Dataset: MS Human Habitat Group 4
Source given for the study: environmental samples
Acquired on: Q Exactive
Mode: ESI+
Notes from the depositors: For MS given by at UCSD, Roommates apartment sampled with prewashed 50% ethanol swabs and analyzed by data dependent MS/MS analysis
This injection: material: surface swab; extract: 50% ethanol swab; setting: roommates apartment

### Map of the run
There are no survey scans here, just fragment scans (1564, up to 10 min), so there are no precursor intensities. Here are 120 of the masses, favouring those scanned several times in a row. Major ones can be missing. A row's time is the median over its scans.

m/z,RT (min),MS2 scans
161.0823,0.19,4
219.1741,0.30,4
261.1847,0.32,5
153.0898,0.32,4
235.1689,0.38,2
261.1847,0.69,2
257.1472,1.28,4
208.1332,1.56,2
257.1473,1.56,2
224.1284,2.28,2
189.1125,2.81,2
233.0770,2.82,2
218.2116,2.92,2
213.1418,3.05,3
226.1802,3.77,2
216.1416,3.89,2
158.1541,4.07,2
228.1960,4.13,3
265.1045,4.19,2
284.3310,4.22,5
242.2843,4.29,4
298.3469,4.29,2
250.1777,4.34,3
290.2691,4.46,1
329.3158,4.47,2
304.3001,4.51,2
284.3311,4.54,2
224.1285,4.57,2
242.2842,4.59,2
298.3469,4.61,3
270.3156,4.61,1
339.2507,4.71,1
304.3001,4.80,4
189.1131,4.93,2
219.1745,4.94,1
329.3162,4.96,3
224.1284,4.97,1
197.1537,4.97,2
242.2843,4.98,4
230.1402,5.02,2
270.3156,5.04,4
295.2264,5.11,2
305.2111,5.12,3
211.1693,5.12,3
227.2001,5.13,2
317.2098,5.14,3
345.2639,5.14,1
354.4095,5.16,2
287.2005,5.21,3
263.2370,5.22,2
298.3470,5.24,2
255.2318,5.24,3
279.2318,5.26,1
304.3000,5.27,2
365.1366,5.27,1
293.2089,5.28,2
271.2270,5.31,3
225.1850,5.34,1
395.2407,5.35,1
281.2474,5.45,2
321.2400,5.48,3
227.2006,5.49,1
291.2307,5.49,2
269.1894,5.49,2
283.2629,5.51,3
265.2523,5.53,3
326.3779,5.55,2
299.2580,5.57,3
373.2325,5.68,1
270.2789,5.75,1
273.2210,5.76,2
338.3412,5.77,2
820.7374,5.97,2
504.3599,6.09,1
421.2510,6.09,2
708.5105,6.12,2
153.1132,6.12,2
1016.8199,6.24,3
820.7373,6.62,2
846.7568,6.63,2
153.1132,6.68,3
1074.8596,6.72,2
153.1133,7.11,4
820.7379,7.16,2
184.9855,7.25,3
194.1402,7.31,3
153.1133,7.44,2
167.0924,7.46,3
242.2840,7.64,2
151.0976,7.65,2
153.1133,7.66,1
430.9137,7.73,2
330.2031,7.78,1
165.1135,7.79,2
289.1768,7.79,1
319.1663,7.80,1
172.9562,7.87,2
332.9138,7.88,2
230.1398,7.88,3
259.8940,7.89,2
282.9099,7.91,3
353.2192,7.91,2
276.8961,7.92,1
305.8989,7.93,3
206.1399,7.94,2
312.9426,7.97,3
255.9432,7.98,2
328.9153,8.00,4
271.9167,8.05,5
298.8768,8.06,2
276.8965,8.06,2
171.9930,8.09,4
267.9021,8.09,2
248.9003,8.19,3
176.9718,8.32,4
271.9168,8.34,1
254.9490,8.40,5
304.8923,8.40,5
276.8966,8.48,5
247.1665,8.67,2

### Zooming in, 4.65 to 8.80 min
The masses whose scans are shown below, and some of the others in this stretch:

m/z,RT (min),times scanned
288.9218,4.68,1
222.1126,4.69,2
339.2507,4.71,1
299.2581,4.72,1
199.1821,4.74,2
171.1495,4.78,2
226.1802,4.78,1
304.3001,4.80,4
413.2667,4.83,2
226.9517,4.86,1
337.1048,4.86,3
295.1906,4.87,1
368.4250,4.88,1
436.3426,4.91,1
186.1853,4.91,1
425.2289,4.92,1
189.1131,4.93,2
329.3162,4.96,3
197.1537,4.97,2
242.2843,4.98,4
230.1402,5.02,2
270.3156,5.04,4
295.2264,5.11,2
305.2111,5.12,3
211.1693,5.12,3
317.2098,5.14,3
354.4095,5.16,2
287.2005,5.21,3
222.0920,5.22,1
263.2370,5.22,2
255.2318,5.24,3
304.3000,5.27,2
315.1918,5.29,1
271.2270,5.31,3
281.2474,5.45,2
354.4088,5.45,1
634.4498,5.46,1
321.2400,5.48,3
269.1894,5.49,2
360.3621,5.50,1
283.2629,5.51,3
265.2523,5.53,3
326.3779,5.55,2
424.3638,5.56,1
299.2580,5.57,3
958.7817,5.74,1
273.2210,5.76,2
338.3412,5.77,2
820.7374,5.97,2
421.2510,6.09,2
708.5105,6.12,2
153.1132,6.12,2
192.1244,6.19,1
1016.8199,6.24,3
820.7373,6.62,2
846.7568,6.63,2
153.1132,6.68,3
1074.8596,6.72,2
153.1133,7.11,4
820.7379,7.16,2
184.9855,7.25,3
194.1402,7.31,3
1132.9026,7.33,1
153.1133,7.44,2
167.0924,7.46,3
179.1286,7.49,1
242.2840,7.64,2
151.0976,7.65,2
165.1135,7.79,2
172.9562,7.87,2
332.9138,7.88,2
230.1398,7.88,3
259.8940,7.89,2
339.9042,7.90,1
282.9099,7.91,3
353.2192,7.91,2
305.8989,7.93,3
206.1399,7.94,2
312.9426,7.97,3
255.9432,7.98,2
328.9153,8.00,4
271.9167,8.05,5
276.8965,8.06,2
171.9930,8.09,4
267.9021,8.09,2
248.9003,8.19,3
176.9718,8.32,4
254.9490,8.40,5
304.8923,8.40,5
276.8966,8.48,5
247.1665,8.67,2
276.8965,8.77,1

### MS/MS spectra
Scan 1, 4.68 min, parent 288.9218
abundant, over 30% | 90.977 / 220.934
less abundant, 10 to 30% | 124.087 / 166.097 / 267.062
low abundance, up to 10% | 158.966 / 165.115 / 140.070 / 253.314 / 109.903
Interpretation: Likely inorganic or metal-containing ion. (p = 0.80)

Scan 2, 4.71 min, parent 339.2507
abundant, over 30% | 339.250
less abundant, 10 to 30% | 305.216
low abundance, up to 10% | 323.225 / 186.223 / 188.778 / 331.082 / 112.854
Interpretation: Tentative composition C18H36NaO4+. This scan alone may not settle the call.

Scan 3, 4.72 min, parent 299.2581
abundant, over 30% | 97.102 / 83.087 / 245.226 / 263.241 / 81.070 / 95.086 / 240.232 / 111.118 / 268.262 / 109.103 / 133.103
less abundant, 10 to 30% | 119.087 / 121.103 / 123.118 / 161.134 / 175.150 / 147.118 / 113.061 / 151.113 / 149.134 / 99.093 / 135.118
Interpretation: The ion is C18H35O3+. This scan alone may not settle the call.

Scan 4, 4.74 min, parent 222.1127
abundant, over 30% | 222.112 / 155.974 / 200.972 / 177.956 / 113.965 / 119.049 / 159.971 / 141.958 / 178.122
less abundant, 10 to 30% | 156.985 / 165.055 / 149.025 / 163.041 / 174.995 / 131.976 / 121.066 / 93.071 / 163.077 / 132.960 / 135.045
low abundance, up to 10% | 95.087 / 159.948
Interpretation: The ion is C12H16NO3+. This scan alone may not settle the call. Some main peaks are unassigned, so the spectrum may be mixed.

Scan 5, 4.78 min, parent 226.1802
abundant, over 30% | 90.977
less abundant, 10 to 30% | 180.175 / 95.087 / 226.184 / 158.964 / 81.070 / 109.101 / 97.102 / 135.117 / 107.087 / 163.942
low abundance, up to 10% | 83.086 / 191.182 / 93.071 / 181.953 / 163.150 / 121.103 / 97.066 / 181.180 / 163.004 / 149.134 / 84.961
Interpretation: Tentative composition C13H24NO2+. This spectrum alone may not be enough to confirm it. Some main peaks are unassigned, so the spectrum may be mixed.

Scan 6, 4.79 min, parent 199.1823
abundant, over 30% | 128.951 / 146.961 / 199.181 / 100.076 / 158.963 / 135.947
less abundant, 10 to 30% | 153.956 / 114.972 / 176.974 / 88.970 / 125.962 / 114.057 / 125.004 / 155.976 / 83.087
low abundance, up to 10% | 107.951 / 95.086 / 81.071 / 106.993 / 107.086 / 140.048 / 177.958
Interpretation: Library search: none. Formula: undetermined. Small ions: 100.076 C5H10NO+, 95.086 C7H11+.

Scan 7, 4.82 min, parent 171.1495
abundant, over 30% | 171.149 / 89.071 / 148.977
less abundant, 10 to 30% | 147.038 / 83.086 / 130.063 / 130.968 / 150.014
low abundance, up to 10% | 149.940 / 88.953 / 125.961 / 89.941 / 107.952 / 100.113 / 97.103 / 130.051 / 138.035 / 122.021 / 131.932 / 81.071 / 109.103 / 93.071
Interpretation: C9H19N2O+; most likely C9H18N2O as [M+H]+. No structure assigned.

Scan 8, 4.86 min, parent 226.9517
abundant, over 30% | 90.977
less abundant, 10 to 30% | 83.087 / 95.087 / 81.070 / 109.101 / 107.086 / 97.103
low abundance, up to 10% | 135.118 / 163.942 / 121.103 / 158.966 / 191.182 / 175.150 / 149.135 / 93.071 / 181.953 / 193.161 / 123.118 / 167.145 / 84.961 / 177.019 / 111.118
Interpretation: Likely salt cluster ion. (p = 0.95)

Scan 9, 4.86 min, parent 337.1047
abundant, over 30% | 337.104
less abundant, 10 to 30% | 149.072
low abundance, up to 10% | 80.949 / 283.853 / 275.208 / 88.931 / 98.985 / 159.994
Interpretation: Tentative composition C18H18NaO5+. This ion alone may not settle the call.

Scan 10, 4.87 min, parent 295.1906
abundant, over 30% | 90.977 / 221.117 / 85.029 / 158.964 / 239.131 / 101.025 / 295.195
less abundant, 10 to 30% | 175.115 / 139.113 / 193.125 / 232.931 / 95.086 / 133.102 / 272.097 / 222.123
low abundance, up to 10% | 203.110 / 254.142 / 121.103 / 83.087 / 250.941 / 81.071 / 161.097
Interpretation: The ion is C17H27O4+. Some main peaks are unassigned, so the spectrum may be mixed.

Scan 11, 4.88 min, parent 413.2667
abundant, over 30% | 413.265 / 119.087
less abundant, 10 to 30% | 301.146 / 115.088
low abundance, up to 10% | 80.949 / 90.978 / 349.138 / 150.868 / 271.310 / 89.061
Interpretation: The ion is C24H38NaO4+. This scan alone may not settle the call.

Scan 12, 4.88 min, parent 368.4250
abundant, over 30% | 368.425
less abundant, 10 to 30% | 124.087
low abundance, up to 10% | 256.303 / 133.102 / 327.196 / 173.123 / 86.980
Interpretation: Tentative composition C25H54N+.

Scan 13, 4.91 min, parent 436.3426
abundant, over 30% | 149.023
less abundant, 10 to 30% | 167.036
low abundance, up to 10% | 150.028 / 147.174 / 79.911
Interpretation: Tentative composition C26H46NO4+. This scan alone may not settle the call. (p = 0.88).
Possible structures for C26H42O4 [M+NH4]+ (probability):
Dinonyl phthalate, CCCCCCCCCOC(=O)c1ccccc1C(=O)OCCCCCCCCC 14%
2-octadecoxycarbonylbenzoic acid, CCCCCCCCCCCCCCCCCCOC(=O)c1ccccc1C(=O)O 8%
Octyl decyl phthalate, CCCCCCCCCCOC(=O)c1ccccc1C(=O)OCCCCCCCC 6%
bis(2-ethylheptyl) benzene-1,2-dicarboxylate, CCCCCC(CC)COC(=O)c1ccccc1C(=O)OCC(CC)CCCCC 4%
2-(11-methylheptadecoxycarbonyl)benzoic acid, CCCCCCC(C)CCCCCCCCCCOC(=O)c1ccccc1C(=O)O 3%
other 65%
Peak formulas, by exact mass:
149.023 = C8H5O3+

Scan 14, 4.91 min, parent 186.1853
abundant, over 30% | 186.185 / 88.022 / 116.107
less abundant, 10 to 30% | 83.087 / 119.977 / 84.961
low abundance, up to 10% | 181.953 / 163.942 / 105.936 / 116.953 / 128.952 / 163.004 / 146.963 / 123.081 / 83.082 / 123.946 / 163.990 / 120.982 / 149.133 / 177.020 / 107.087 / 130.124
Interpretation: Tentative composition C11H24NO+.

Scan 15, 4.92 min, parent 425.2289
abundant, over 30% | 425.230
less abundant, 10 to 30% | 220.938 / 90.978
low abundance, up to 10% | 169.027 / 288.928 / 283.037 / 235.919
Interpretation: Tentative composition C24H34NaO5+. This ion alone may not settle the call.

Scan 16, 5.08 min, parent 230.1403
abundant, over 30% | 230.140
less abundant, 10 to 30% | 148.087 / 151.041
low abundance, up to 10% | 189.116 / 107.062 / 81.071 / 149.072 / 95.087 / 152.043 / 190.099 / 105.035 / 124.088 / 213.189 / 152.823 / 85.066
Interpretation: The ion is C12H16N5+. This scan alone may not settle the call.

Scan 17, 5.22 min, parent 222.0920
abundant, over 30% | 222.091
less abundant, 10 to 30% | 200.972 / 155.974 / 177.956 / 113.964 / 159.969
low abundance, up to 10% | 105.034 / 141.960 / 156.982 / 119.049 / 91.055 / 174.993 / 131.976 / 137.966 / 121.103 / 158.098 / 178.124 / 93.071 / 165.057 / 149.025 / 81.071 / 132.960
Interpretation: Reads as iron adduct ion (FeC8H22O3+). (p = 0.62)

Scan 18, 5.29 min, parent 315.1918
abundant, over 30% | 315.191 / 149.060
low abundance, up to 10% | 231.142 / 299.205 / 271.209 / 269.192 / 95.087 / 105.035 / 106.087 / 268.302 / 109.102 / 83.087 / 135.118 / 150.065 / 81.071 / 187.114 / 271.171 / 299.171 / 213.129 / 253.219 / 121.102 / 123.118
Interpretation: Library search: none. Formula: undetermined. Small ions: 121.102 C9H13+, 109.102 C8H13+, 95.087 C7H11+.

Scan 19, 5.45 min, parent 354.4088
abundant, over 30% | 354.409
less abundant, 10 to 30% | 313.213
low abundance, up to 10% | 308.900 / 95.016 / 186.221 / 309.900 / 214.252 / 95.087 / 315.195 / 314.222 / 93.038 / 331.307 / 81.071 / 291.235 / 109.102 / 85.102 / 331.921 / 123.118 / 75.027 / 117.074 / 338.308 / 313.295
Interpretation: Tentative composition C24H52N+.

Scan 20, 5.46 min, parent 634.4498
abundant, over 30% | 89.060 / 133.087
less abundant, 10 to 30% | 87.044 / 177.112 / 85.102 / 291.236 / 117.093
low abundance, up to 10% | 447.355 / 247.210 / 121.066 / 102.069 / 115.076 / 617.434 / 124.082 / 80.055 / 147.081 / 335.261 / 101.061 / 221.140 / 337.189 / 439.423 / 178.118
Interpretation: Tentatively Nonoxynol-9, CCCCCCCCCc1ccc(OCCOCCOCCOCCOCCOCCOCCOCCOCCO)cc1 (C33H60O10, [M+NH4]+). (p = 0.60). Class: Phenol ethers.
Possible structures for C33H60O10 [M+NH4]+ (probability):
Nonoxynol-9, CCCCCCCCCc1ccc(OCCOCCOCCOCCOCCOCCOCCOCCOCCO)cc1 60%
CCC(C)CCC(CC)c1ccc(OCCOCCOCCOCCOCCOCCOCCOCCOCCO)cc1 6%
CCC(C)CC(C)(CC)c1ccc(OCCOCCOCCOCCOCCOCCOCCOCCOCCO)cc1 5%
CCCCCCCCCc1ccccc1OCCOCCOCCOCCOCCOCCOCCOCCOCCO 3%
other 26%
Peak formulas, by exact mass:
85.102 = C6H13+
87.044 = C4H7O2+
89.060 = C4H9O2+
115.076 = C6H11O2+
121.066 = C8H9O+
177.112 = C8H17O4+

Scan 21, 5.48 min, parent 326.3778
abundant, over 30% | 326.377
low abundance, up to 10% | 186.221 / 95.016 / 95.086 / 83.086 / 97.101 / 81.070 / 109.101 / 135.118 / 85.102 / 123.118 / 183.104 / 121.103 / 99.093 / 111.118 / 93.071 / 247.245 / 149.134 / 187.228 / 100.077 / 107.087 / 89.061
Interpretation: The ion is C22H48N+.

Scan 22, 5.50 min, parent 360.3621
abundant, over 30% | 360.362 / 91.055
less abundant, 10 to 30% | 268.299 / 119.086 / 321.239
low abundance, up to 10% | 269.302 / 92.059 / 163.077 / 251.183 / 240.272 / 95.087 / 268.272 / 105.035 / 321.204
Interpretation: Likely Cetalkonium, CCCCCCCCCCCCCCCC[N+](C)(C)Cc1ccccc1 or a close isomer (C25H46N, [M]+). (p = 0.87). Class: Benzene and substituted derivatives.
Peak formulas, by exact mass:
91.055 = C7H7+
119.086 = C9H11+
268.299 = C18H38N+
360.362 = C25H46N+ precursor

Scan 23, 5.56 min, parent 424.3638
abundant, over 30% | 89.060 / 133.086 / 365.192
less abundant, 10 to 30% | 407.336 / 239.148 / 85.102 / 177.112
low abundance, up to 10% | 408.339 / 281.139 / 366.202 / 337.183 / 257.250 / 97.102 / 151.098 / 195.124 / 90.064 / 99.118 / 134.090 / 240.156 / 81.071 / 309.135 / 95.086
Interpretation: Tentatively Laureth-5, CCCCCCCCCCCCOCCOCCOCCOCCOCCO or a related isomer (C22H46O6, [M+NH4]+). (p = 0.60). Class: Organooxygen compounds. This scan alone may not settle the call.
Peak formulas, by exact mass:
85.102 = C6H13+
97.102 = C7H13+

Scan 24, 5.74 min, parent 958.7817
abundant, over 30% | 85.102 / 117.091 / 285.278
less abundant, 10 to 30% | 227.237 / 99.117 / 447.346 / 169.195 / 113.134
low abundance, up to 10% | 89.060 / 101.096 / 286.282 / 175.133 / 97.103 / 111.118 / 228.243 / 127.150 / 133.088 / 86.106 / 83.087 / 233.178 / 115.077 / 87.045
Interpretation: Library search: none. Formula: undetermined. Small ions: 169.195 C12H25+, 101.096 C6H13O+, 99.117 C7H15+, 89.060 C4H9O2+, 85.102 C6H13+.

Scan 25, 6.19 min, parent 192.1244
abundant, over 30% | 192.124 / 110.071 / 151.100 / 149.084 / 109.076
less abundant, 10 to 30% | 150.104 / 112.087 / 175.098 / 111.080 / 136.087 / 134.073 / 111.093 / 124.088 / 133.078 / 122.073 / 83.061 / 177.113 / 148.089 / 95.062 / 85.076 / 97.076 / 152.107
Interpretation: The ion is C9H14N5+.

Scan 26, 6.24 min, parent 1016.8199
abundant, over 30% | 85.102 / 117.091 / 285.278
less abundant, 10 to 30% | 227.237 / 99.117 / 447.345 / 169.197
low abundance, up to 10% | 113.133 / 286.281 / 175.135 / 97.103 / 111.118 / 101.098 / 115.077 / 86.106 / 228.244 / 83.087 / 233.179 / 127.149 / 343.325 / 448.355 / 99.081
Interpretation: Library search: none. Formula: undetermined. Small ions: 113.133 C8H17+, 99.117 C7H15+, 85.102 C6H13+.

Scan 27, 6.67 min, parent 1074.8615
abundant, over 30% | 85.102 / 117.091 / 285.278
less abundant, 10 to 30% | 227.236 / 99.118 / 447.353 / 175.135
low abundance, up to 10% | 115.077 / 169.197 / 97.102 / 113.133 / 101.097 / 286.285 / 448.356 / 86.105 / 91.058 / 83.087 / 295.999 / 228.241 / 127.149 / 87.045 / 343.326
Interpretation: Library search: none. Formula: undetermined. Small ions: 113.133 C8H17+, 85.102 C6H13+.

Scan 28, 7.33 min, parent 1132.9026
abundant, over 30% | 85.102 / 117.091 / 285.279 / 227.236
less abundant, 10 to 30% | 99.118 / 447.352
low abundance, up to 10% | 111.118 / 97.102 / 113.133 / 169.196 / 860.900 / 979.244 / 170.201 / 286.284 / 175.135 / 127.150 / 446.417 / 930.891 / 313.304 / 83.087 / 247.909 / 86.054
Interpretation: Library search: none. Formula: undetermined. Small ions: 117.091 C6H13O2+, 113.133 C8H17+, 97.102 C7H13+, 85.102 C6H13+.

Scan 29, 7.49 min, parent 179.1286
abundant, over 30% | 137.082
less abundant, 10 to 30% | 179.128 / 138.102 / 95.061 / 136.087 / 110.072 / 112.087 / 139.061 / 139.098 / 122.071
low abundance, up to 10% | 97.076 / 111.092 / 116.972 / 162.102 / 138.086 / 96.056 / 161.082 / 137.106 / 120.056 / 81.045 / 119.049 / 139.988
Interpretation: The ion is C9H15N4+. This scan alone may not settle the call. (p = 0.96).
Peak formulas, by exact mass:
81.045 = C4H5N2+
95.061 = C5H7N2+
96.056 = C4H6N3+
97.076 = C5H9N2+
110.072 = C5H8N3+
111.092 = C6H11N2+
112.087 = C5H10N3+
120.056 = C6H6N3+
122.071 = C6H8N3+
136.087 = C7H10N3+
137.082 = C6H9N4+
138.102 = C7H12N3+
139.098 = C6H11N4+
162.102 = C9H12N3+
179.128 = C9H15N4+ precursor

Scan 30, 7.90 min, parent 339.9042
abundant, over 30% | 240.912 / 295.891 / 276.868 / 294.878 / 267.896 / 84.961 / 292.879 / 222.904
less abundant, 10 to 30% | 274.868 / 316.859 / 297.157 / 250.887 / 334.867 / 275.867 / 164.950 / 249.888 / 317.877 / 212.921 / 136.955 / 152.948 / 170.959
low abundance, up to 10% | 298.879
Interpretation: Likely inorganic or metal-containing ion. (p = 0.80)

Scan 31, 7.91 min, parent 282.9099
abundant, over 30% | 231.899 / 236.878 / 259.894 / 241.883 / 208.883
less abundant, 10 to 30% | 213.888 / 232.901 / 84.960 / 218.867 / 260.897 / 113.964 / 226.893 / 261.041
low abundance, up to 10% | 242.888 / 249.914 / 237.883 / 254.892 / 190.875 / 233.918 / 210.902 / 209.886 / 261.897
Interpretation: Likely inorganic or metal-containing ion. (p = 0.80)

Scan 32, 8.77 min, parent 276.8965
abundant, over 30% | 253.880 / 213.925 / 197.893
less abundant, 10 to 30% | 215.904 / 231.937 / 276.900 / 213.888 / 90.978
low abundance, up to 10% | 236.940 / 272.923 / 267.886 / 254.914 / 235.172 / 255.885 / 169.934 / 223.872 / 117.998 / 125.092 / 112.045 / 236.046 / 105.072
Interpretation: Likely inorganic or metal-containing ion. (p = 0.80)

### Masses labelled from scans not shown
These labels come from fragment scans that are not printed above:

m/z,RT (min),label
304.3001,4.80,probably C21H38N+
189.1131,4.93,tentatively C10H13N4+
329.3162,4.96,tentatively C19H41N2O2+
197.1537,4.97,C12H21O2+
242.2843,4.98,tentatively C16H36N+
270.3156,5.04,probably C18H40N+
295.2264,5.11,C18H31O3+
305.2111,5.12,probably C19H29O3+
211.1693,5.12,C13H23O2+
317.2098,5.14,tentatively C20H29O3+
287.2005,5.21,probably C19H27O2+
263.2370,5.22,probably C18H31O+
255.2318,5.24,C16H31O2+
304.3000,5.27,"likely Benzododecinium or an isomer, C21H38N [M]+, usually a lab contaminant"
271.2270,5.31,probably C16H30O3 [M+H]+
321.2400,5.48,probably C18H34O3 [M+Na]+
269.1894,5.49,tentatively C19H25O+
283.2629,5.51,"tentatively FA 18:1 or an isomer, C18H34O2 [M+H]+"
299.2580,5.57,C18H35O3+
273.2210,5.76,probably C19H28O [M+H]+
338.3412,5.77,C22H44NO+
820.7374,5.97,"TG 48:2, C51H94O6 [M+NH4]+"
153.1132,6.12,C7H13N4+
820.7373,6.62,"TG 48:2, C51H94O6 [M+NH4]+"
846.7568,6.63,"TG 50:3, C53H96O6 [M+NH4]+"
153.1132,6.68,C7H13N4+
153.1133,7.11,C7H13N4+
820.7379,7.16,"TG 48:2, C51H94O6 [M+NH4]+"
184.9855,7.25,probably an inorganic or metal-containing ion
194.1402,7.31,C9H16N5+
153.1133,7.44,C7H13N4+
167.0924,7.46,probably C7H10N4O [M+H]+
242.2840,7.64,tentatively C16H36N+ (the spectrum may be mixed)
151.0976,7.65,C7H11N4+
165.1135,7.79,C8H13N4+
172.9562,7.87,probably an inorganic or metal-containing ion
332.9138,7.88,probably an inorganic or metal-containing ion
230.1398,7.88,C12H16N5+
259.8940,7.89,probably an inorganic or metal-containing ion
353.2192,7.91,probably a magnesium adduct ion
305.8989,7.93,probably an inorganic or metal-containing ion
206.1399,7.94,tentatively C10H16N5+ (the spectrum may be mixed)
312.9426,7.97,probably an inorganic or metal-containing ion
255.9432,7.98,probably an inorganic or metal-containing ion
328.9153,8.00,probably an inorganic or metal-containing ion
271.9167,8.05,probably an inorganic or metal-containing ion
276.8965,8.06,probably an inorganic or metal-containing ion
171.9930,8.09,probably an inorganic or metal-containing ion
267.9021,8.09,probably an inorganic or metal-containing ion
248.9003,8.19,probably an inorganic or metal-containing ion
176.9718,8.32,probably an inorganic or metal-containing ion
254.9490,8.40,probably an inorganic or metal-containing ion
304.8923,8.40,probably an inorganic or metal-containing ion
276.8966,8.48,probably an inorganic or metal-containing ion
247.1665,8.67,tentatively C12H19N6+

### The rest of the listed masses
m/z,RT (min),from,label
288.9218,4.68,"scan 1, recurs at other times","probably an inorganic or metal-containing ion (perhaps background, or a peak's tail)"
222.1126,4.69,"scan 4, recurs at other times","probably C12H16NO3+ (the spectrum may be mixed) (perhaps background, or a peak's tail)"
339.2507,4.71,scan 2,tentatively C18H36NaO4+
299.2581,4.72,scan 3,probably C18H35O3+
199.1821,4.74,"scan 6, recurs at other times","not assigned (perhaps background, or a peak's tail)"
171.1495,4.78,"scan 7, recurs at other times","probably C9H18N2O [M+H]+ (perhaps background, or a peak's tail)"
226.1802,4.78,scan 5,tentatively C13H24NO2+ (the spectrum may be mixed)
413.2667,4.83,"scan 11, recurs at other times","probably C24H38NaO4+ (perhaps background, or a peak's tail)"
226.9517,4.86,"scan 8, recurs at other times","probably a salt cluster ion (perhaps background, or a peak's tail)"
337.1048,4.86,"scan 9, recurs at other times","tentatively C18H18NaO5+ (perhaps background, or a peak's tail)"
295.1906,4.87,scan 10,probably C17H27O4+ (the spectrum may be mixed)
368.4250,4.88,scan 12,tentatively C25H54N+
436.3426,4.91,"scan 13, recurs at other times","tentatively C26H46NO4+ (perhaps background, or a peak's tail)"
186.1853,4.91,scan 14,tentatively C11H24NO+
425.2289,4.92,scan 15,tentatively C24H34NaO5+
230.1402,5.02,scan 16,probably C12H16N5+
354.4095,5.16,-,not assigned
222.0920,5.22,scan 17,probably an iron adduct ion
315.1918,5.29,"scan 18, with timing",probably [M+2Na-H]+ of the molecule that gives 271.2270 (C16H30O3)
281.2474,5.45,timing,probably [M+H-H2O]+ of the molecule that gives 321.2400 (C18H34O3)
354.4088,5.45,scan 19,tentatively C24H52N+
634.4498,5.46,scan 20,"tentatively Nonoxynol-9, C33H60O10 [M+NH4]+, usually a lab contaminant"
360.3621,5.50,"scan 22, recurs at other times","likely Cetalkonium or an isomer, C25H46N [M]+, usually a lab contaminant (perhaps background, or a peak's tail)"
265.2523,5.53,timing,probably [M+H-H2O]+ of the molecule that gives 283.2629 (tentatively FA 18:1 or an isomer)
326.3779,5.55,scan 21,probably C22H48N+
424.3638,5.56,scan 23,"tentatively Laureth-5 or an isomer, C22H46O6 [M+NH4]+, usually a lab contaminant"
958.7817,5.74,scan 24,not assigned
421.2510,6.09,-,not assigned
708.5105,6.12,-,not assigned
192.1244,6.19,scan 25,probably C9H14N5+
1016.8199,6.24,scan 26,not assigned
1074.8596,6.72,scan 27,not assigned
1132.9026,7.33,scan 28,not assigned
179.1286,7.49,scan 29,probably C9H15N4+
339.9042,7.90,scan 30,probably an inorganic or metal-containing ion
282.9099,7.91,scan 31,probably an inorganic or metal-containing ion
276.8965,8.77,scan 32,probably an inorganic or metal-containing ion

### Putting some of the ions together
- At 5.31 min, 2 masses probably come from one molecule, C16H30O3: 271.2270 [M+H]+ and 315.1918 [M+2Na-H]+.
- At 5.48 min, 2 masses probably come from one molecule, C18H34O3: 321.2400 [M+Na]+ and 281.2474 [M+H-H2O]+.
- At 5.51 min, 2 masses probably come from one molecule, tentatively FA 18:1 or an isomer (C18H34O2): 283.2629 [M+H]+ and 265.2523 [M+H-H2O]+.